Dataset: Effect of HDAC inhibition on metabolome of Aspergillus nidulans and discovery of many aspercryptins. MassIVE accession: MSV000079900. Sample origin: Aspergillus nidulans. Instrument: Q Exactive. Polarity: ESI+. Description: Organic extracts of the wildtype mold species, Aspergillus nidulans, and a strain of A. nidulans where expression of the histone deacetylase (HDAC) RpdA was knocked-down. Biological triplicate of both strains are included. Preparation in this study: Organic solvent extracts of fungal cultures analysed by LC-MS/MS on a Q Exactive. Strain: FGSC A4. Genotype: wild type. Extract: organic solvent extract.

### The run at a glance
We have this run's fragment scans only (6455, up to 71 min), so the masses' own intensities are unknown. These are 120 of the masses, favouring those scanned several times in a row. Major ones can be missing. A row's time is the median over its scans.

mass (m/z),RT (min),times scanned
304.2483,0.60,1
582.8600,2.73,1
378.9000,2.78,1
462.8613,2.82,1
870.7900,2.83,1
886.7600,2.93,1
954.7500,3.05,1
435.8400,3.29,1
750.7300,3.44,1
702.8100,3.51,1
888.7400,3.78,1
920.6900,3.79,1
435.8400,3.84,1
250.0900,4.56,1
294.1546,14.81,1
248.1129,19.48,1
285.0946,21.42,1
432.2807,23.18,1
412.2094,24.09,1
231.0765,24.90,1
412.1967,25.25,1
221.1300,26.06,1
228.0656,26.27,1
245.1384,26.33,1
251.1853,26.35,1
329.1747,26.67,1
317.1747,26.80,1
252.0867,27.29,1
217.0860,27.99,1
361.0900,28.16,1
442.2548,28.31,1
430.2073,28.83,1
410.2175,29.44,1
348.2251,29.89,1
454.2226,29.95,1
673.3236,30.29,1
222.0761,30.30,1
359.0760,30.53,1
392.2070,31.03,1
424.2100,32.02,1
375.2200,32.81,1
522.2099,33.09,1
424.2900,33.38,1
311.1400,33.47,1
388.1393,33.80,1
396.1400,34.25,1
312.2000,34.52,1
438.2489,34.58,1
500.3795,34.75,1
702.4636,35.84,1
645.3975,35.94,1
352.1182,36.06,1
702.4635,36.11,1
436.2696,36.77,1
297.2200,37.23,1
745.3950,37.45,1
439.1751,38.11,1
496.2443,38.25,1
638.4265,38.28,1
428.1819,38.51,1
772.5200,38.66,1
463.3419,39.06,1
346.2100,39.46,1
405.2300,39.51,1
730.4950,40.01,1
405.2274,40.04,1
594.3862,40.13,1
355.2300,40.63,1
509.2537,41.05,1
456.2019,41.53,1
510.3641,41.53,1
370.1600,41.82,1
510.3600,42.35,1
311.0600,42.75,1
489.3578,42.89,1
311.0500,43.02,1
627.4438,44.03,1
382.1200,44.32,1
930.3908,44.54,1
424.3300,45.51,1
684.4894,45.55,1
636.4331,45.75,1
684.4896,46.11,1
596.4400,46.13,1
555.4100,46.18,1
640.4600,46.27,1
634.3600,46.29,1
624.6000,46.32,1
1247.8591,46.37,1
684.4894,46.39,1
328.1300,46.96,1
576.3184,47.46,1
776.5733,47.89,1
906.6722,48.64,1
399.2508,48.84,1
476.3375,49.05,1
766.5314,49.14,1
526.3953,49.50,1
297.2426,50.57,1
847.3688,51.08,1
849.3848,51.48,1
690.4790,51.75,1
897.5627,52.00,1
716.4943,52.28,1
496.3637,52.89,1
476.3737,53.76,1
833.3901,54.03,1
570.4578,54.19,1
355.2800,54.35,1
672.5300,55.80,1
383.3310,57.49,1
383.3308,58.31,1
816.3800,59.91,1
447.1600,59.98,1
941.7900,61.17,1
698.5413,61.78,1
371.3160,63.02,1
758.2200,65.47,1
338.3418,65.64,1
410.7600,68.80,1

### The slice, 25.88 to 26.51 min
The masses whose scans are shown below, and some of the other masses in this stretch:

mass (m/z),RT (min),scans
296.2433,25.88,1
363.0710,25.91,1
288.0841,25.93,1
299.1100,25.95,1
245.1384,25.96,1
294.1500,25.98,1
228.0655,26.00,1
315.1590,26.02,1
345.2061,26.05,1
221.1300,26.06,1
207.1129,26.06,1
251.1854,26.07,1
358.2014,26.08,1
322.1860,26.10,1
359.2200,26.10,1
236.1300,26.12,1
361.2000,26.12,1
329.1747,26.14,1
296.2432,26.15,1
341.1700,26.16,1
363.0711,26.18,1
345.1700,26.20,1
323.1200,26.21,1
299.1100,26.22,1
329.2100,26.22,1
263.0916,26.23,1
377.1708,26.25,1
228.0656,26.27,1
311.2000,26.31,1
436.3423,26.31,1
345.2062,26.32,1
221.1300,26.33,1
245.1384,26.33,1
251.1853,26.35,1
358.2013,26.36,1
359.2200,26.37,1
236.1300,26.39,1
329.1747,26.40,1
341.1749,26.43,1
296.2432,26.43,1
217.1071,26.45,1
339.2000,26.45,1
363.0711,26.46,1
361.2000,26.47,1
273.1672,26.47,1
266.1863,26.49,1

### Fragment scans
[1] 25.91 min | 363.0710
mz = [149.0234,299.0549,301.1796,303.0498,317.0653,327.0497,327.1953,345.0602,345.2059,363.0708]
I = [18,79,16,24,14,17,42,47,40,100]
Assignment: Assigned ions: 345.0602 C17H13O8+, 299.0549 C16H11O6+. Composition C17H15O9+; not identified further. (p = 0.96)

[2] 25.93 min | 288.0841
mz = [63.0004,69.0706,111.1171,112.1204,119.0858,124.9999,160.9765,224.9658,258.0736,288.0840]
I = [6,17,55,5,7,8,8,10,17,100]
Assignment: Mass differences fit CH2O to 258.0736. Assigned ions: 258.0736 C12H13NNaO4+, 119.0858 C9H11+, 69.0706 C5H9+. Likely formula C13H15NO5 ([M+Na]+, ion C13H15NNaO5+).

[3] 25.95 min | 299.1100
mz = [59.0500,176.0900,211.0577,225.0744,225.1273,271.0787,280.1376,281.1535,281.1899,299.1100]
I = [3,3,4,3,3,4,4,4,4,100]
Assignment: Mass differences fit C2H4 to 271.0787. Fragment formulas: 271.0787 C10H16NaO7+, 211.0577 C8H12NaO5+. Best ion formula, uncertain: C12H20NaO7+.

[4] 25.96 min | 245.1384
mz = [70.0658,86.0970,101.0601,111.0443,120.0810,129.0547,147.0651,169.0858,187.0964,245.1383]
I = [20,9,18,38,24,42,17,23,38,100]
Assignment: Low-mass fragments fit 120.0810 C8H10N+, 111.0443 C6H7O2+, 101.0601 C5H9O2+, 86.0970 C5H12N+, 70.0658 C4H8N+. Commonly read as 120.0810 (phenylalanine immonium), 86.0970 (leucine or isoleucine immonium), 70.0658 (proline immonium), though other structures fit. No formula scored well. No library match.

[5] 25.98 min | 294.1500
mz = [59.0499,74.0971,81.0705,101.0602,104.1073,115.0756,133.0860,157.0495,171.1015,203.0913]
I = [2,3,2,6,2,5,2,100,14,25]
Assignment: Low-mass fragments fit 115.0756 C6H11O2+, 101.0602 C5H9O2+. No formula scored well. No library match.

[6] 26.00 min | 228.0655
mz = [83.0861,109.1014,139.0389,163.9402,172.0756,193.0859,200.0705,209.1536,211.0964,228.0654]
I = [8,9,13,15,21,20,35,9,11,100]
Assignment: Mass differences fit CO to 200.0705. Assigned product ions: 200.0705 C12H10NO2+, 172.0756 C11H10NO+. Likely formula C13H9NO3 ([M+H]+, ion C13H10NO3+).

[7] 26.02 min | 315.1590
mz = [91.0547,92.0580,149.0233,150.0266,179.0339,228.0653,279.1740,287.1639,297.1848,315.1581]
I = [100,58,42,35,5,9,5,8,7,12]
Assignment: Fragment formulas: 287.1639 C16H24NaO3+, 149.0233 C8H5O3+, 91.0547 C7H7+. Likely formula C17H24O4 ([M+Na]+, ion C17H24NaO4+). (p = 0.81)

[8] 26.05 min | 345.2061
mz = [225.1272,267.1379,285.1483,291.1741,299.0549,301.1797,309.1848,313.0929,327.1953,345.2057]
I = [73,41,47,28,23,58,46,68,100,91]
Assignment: Composition C21H29O4+; not identified further. (p = 1.00)

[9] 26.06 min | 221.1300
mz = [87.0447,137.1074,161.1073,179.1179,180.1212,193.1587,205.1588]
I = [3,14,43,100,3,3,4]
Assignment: Likely formula C12H16N2O2 ([M+H]+, ion C12H17N2O2+). (p = 0.97)

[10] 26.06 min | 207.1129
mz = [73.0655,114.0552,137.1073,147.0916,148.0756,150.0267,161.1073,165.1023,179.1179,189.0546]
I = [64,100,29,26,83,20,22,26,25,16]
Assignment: Assigned ions: 148.0756 C9H10NO+, 137.1073 C8H13N2+, 114.0552 C5H8NO2+, 73.0655 C4H9O+. Composition C11H15N2O2+; not identified further. (p = 0.99)

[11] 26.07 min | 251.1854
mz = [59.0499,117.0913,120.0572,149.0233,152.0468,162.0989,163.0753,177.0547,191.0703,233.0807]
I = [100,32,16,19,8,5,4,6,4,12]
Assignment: Assigned product ions: 117.0913 C6H13O2+, 59.0499 C3H7O+. [M+H]+ of C12H26O5; best candidate, uncertain: Tetrapropylene glycol, CC(O)COC(C)COC(C)COC(C)CO. (p = 0.50).
Candidates for C12H26O5 [M+H]+, with the chance of each:
- 0.50 Tetrapropylene glycol, CC(O)COC(C)COC(C)COC(C)CO
- 0.07 CC(O)COCC(C)OC(C)COCC(C)O
- 0.06 1-[2-[2-(2-hydroxypropoxy)propoxy]propoxy]propan-2-ol, CC(O)COCC(C)OCC(C)OCC(C)O
- 0.04 3-[3-[3-(3-hydroxypropoxy)propoxy]propoxy]propan-1-ol, OCCCOCCCOCCCOCCCO
- 0.33 none of these

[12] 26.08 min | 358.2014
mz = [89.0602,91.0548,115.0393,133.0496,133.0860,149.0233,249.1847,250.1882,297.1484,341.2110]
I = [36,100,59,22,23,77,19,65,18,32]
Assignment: Fragments: 149.0233 C8H5O3+, 91.0548 C7H7+. Best ion formula, uncertain: C21H28NO4+. (p = 0.84)

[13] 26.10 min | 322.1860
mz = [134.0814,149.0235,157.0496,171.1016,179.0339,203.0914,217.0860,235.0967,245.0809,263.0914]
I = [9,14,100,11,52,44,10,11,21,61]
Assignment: Likely formula C14H24O7 ([M+NH4]+, ion C14H28NO7+). A better scan would help confirm this. (p = 0.84).
Candidates for C14H24O7 [M+NH4]+, with the chance of each:
- 0.14 CCCCOC(=O)CC(O)(CC(=O)OCC)C(=O)OCC
- 0.06 triethyl 2-ethoxypropane-1,2,3-tricarboxylate, CCOC(=O)CC(CC(=O)OCC)(OCC)C(=O)OCC
- 0.04 diethyl 2-(diethoxymethyl)-3-formylbutanedioate, CCOC(=O)C(C=O)C(C(=O)OCC)C(OCC)OCC
- 0.76 none of these

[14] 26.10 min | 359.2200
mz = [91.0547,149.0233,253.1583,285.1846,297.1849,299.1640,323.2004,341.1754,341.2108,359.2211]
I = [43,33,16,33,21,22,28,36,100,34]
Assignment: Mass differences fit H2O to 341.2108, 2 H2O to 323.2004. Best ion formula, uncertain: C22H31O4+. This spectrum alone may not be enough to confirm it. (p = 0.77)

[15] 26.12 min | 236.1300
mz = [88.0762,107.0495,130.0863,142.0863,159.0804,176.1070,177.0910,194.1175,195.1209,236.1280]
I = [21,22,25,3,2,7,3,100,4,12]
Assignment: Assigned product ions: 194.1175 C11H16NO2+, 130.0863 C6H12NO2+, 107.0495 C7H7O+. Likely formula C13H17NO3 ([M+H]+, ion C13H18NO3+). (p = 0.74)

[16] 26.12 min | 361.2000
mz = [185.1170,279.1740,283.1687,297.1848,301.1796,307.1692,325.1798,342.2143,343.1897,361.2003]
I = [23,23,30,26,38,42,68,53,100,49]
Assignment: Fragments: 343.1897 C21H27O4+, 325.1798 C21H25O3+. Composition C21H29O5+; not identified further. (p = 0.99) Likely class: Steroids and steroid derivatives.

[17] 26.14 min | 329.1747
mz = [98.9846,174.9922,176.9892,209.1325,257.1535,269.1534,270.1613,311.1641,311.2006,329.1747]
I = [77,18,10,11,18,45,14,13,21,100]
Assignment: Mass differences fit H2O to 311.1641, C2H4O2 to 269.1534. Fragment formulas: 269.1534 C18H21O2+, 257.1535 C17H21O2+. Composition C20H25O4+; not identified further.

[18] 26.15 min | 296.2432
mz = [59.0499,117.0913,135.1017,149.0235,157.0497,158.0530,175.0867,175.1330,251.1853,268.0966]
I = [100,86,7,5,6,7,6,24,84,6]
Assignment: Mass differences fit C2H7N to 251.1853. Fragments: 251.1853 C12H27O5+, 117.0913 C6H13O2+, 59.0499 C3H7O+. Best ion formula, uncertain: C14H34NO5+. (p = 0.71).
Candidates for C14H30O5 [M+NH4]+, with the chance of each:
- 0.27 CCOCC(C)OCC(C)OCC(C)OCC(C)O
- 0.08 2-[2-[2-(2-ethoxypropoxy)propoxy]propoxy]propan-1-ol, CCOC(C)COC(C)COC(C)COC(C)CO
- 0.03 CCOCCCOCCCOCCCOCCCO (in silico)
- 0.62 none of these

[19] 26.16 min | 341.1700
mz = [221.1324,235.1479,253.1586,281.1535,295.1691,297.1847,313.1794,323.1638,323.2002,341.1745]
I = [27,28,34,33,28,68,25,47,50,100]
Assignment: No formula scored well. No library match.

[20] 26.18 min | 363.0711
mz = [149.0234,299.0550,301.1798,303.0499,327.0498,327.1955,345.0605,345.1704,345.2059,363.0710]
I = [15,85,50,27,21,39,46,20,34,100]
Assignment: Mass differences fit H2O to 345.0605, 2 H2O to 327.0498, C2H4O2 to 303.0499, CH2O2 + H2O to 299.0550. Fragment formulas: 345.0605 C17H13O8+, 303.0499 C15H11O7+, 299.0550 C16H11O6+. Composition C17H15O9+; not identified further.

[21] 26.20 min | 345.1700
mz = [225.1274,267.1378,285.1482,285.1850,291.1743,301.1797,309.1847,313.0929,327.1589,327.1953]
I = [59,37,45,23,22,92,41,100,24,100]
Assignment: Mass differences fit CO2 to 301.1797. Assigned ions: 327.1589 C20H23O4+, 301.1797 C19H25O3+, 285.1482 C18H21O3+, 267.1378 C18H19O2+, 225.1274 C16H17O+. Composition C20H25O5+; not identified further. (p = 1.00)

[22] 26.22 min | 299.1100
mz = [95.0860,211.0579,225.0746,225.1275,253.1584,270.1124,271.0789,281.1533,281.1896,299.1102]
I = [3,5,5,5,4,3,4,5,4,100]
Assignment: Mass differences fit C2H4 to 271.0789. Fragments: 271.0789 C10H16NaO7+, 225.0746 C9H14NaO5+, 211.0579 C8H12NaO5+. Best ion formula, uncertain: C12H20NaO7+.

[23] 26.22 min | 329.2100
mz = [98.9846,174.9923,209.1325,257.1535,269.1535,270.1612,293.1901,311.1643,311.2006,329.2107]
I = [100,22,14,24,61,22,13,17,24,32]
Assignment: Mass differences fit H2O to 311.2006, 2 H2O to 293.1901. Fragment formulas: 311.2006 C21H27O2+, 269.1535 C18H21O2+, 257.1535 C17H21O2+, 209.1325 C16H17+. Composition C21H29O3+; not identified further. (p = 1.00)

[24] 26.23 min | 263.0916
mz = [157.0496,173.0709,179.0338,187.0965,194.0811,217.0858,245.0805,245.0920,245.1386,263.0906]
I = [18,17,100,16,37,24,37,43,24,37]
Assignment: Mass differences fit H2O to 245.0805, CH2O2 to 217.0858. Fragment formulas: 245.0805 C14H13O4+, 217.0858 C13H13O3+, 179.0338 C9H7O4+. Likely formula C14H14O5 ([M+H]+, ion C14H15O5+). (p = 0.84)

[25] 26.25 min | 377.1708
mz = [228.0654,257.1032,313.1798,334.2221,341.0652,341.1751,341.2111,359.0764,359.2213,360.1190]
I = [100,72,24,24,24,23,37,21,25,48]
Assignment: Peaks explained: 257.1032 C12H17O6+, 228.0654 C13H10NO3+. Best ion formula, uncertain: C19H25N2O6+. Some main peaks are unassigned, so the spectrum may be mixed.

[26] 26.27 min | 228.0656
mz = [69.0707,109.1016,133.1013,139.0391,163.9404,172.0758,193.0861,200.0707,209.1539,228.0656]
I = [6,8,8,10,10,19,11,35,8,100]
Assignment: Mass differences fit CO to 200.0707. Assigned ions: 200.0707 C12H10NO2+, 172.0758 C11H10NO+. Likely formula C13H9NO3 ([M+H]+, ion C13H10NO3+).

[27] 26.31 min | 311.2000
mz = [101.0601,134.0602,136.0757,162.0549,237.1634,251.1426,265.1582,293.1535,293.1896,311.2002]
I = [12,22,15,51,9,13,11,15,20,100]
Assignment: Likely calcium adduct ion: CaC15H31N2O2+. (p = 0.52)

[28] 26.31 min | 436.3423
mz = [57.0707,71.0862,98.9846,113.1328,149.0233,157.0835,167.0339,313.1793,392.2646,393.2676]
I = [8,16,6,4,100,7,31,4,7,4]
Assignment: Assigned product ions: 167.0339 C8H7O4+, 149.0233 C8H5O3+, 71.0862 C5H11+, 57.0707 C4H9+. Likely formula C26H42O4 ([M+NH4]+, ion C26H46NO4+). (p = 0.89).
Candidates for C26H42O4 [M+NH4]+, with the chance of each:
- 0.11 Dinonyl phthalate, CCCCCCCCCOC(=O)c1ccccc1C(=O)OCCCCCCCCC
- 0.05 Octyl decyl phthalate, CCCCCCCCCCOC(=O)c1ccccc1C(=O)OCCCCCCCC
- 0.04 1-O-heptyl 2-O-undecyl benzene-1,2-dicarboxylate, CCCCCCCCCCCOC(=O)c1ccccc1C(=O)OCCCCCCC
- 0.03 bis(2-ethylheptyl) benzene-1,2-dicarboxylate, CCCCCC(CC)COC(=O)c1ccccc1C(=O)OCC(CC)CCCCC
- 0.77 none of these

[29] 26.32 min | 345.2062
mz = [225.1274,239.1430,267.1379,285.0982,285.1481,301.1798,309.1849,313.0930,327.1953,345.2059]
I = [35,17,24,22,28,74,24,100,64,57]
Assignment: Mass differences fit H2O to 327.1953, 2 H2O to 309.1849. Peaks explained: 327.1953 C21H27O3+, 301.1798 C19H25O3+, 225.1274 C16H17O+. Composition C21H29O4+; not identified further. (p = 1.00)

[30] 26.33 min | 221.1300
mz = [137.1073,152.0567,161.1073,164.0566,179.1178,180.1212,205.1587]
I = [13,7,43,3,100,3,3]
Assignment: Peaks explained: 179.1178 C10H15N2O+, 161.1073 C10H13N2+, 137.1073 C8H13N2+. Likely formula C12H16N2O2 ([M+H]+, ion C12H17N2O2+). (p = 0.97)

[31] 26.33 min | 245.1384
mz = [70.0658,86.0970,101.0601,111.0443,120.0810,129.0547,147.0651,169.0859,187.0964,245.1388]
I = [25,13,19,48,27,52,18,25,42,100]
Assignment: Low-mass fragments fit 120.0810 C8H10N+, 111.0443 C6H7O2+, 101.0601 C5H9O2+, 86.0970 C5H12N+, 70.0658 C4H8N+. Commonly read as 120.0810 (phenylalanine immonium), 86.0970 (leucine or isoleucine immonium), 70.0658 (proline immonium), though other structures fit. No formula scored well. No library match.

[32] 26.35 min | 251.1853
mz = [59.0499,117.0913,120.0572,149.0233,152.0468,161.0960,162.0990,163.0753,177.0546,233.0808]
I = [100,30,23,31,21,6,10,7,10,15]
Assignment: Peaks explained: 117.0913 C6H13O2+, 59.0499 C3H7O+. Likely formula C12H26O5 ([M+H]+, ion C12H27O5+). (p = 0.96).
Candidates for C12H26O5 [M+H]+, with the chance of each:
- 0.48 Tetrapropylene glycol, CC(O)COC(C)COC(C)COC(C)CO
- 0.04 CC(O)COC(C)COCC(C)OCC(C)O
- 0.48 none of these

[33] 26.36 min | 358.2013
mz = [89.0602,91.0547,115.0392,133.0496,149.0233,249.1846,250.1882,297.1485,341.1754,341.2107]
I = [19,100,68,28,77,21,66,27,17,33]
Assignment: Mass differences fit NH3 to 341.1754. Fragments: 297.1485 C19H21O3+, 249.1846 C16H25O2+, 149.0233 C8H5O3+, 133.0496 C5H9O4+, 115.0392 C5H7O3+, 91.0547 C7H7+. Best ion formula, uncertain: C21H28NO4+. (p = 0.84)

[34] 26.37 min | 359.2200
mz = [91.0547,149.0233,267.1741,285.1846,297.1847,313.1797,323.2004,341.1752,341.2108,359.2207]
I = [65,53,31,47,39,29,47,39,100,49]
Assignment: Mass differences fit H2O to 341.2108, 2 H2O to 323.2004, C2H6O to 313.1797. Best ion formula, uncertain: C22H31O4+. This spectrum alone may not be enough to confirm it. (p = 0.60)

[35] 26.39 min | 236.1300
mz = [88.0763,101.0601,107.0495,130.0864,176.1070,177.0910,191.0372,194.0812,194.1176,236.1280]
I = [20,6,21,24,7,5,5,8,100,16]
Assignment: Peaks explained: 194.1176 C11H16NO2+, 130.0864 C6H12NO2+, 107.0495 C7H7O+. Likely formula C13H17NO3 ([M+H]+, ion C13H18NO3+). (p = 0.74)

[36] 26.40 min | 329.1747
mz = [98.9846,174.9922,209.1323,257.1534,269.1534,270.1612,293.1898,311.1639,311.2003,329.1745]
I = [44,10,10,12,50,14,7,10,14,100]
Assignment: Assigned product ions: 311.1639 C20H23O3+, 269.1534 C18H21O2+, 257.1534 C17H21O2+, 209.1323 C16H17+. Composition C20H25O4+; not identified further. (p = 0.99)

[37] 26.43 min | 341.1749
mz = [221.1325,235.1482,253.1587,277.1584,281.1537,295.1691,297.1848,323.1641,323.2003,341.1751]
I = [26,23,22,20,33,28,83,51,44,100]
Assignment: Fragments: 323.1641 C21H23O3+, 297.1848 C20H25O2+, 295.1691 C20H23O2+, 281.1537 C19H21O2+, 235.1482 C18H19+, 221.1325 C17H17+. Composition C21H25O4+; not identified further. (p = 1.00)

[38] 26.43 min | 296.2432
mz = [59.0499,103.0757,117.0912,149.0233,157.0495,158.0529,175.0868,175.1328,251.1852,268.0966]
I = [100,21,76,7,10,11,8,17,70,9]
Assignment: Mass differences fit C2H7N to 251.1852. Peaks explained: 251.1852 C12H27O5+, 117.0912 C6H13O2+, 103.0757 C5H11O2+, 59.0499 C3H7O+. Best ion formula, uncertain: C14H34NO5+. (p = 0.71).
Candidates for C14H30O5 [M+NH4]+, with the chance of each:
- 0.27 CCOCC(C)OCC(C)OCC(C)OCC(C)O
- 0.08 2-[2-[2-(2-ethoxypropoxy)propoxy]propoxy]propan-1-ol, CCOC(C)COC(C)COC(C)COC(C)CO
- 0.03 CCOCCCOCCCOCCCOCCCO (in silico)
- 0.62 none of these

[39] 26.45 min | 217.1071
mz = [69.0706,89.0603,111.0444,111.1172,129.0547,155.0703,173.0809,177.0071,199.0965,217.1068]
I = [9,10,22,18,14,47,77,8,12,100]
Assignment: Mass differences fit H2O to 199.0965. Fragments: 199.0965 C10H15O4+, 173.0809 C8H13O4+, 155.0703 C8H11O3+, 129.0547 C6H9O3+, 111.1172 C8H15+, 111.0444 C6H7O2+. [M+H]+ of C10H16O5; best candidate, uncertain: Lactone G (AA-DEG), O=C1CCCCC(=O)OCCOCCO1. (p = 0.59).
Candidates for C10H16O5 [M+H]+, with the chance of each:
- 0.59 Lactone G (AA-DEG), O=C1CCCCC(=O)OCCOCCO1
- 0.41 none of these

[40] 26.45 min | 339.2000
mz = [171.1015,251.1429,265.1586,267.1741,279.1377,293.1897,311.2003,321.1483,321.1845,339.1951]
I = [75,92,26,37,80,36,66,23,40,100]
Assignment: No formula scored well. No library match.

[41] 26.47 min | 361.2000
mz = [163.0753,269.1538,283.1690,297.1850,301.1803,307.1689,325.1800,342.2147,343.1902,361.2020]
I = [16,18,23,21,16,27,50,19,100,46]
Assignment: Fragments: 343.1902 C21H27O4+, 325.1800 C21H25O3+. Composition C21H29O5+; not identified further. (p = 0.99)

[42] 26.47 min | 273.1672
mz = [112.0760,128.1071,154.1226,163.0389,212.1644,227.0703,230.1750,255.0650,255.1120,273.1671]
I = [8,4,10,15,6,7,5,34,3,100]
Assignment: Low-mass fragments fit 112.0760 C6H10NO+. No formula scored well. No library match.

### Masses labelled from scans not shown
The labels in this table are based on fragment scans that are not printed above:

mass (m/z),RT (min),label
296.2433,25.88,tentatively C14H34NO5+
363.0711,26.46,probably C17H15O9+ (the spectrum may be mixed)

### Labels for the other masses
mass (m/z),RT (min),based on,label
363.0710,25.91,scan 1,C17H15O9+
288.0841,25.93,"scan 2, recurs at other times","probably C13H15NO5 [M+Na]+ (perhaps background, or a peak's tail)"
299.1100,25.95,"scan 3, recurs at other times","tentatively C12H20NaO7+ (perhaps background, or a peak's tail)"
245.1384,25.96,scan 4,no label
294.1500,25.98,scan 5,no label
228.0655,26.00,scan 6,probably C13H9NO3 [M+H]+
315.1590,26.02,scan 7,probably C17H24O4 [M+Na]+
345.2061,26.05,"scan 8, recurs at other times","C21H29O4+ (perhaps background, or a peak's tail)"
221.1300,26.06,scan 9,probably C12H16N2O2 [M+H]+
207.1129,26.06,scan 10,C11H15N2O2+
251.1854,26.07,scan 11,"tentatively Tetrapropylene glycol, C12H26O5 [M+H]+, usually a lab contaminant"
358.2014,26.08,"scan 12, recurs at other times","tentatively C21H28NO4+ (perhaps background, or a peak's tail)"
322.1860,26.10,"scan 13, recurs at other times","probably C14H24O7 [M+NH4]+ (perhaps background, or a peak's tail)"
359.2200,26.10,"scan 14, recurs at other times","tentatively C22H31O4+ (perhaps background, or a peak's tail)"
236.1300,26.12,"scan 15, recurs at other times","probably C13H17NO3 [M+H]+ (perhaps background, or a peak's tail)"
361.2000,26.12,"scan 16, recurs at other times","C21H29O5+ (perhaps background, or a peak's tail)"
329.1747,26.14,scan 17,probably C20H25O4+
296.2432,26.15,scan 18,tentatively C14H34NO5+
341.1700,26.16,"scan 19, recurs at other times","no label (perhaps background, or a peak's tail)"
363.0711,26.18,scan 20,probably C17H15O9+
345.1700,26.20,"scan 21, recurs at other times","C20H25O5+ (perhaps background, or a peak's tail)"
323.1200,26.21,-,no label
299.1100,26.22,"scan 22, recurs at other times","tentatively C12H20NaO7+ (perhaps background, or a peak's tail)"
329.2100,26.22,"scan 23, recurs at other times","C21H29O3+ (perhaps background, or a peak's tail)"
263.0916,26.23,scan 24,probably C14H14O5 [M+H]+
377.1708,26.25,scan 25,tentatively C19H25N2O6+ (the spectrum may be mixed)
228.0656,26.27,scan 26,probably C13H9NO3 [M+H]+
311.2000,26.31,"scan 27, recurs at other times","probably a calcium adduct ion (perhaps background, or a peak's tail)"
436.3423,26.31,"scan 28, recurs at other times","probably C26H42O4 [M+NH4]+ (perhaps background, or a peak's tail)"
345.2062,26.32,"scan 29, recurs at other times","C21H29O4+ (perhaps background, or a peak's tail)"
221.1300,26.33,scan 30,probably C12H16N2O2 [M+H]+
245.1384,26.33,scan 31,no label
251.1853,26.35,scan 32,probably C12H26O5 [M+H]+
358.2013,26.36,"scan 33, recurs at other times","tentatively C21H28NO4+ (perhaps background, or a peak's tail)"
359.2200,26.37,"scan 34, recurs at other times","tentatively C22H31O4+ (perhaps background, or a peak's tail)"
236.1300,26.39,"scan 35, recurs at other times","probably C13H17NO3 [M+H]+ (perhaps background, or a peak's tail)"
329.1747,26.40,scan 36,C20H25O4+
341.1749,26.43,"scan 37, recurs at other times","C21H25O4+ (perhaps background, or a peak's tail)"
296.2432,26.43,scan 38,tentatively C14H34NO5+
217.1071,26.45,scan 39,"tentatively Lactone G (AA-DEG), C10H16O5 [M+H]+, usually a lab contaminant"
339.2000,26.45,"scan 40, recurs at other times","no label (perhaps background, or a peak's tail)"
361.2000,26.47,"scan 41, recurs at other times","C21H29O5+ (perhaps background, or a peak's tail)"
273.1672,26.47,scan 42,no label
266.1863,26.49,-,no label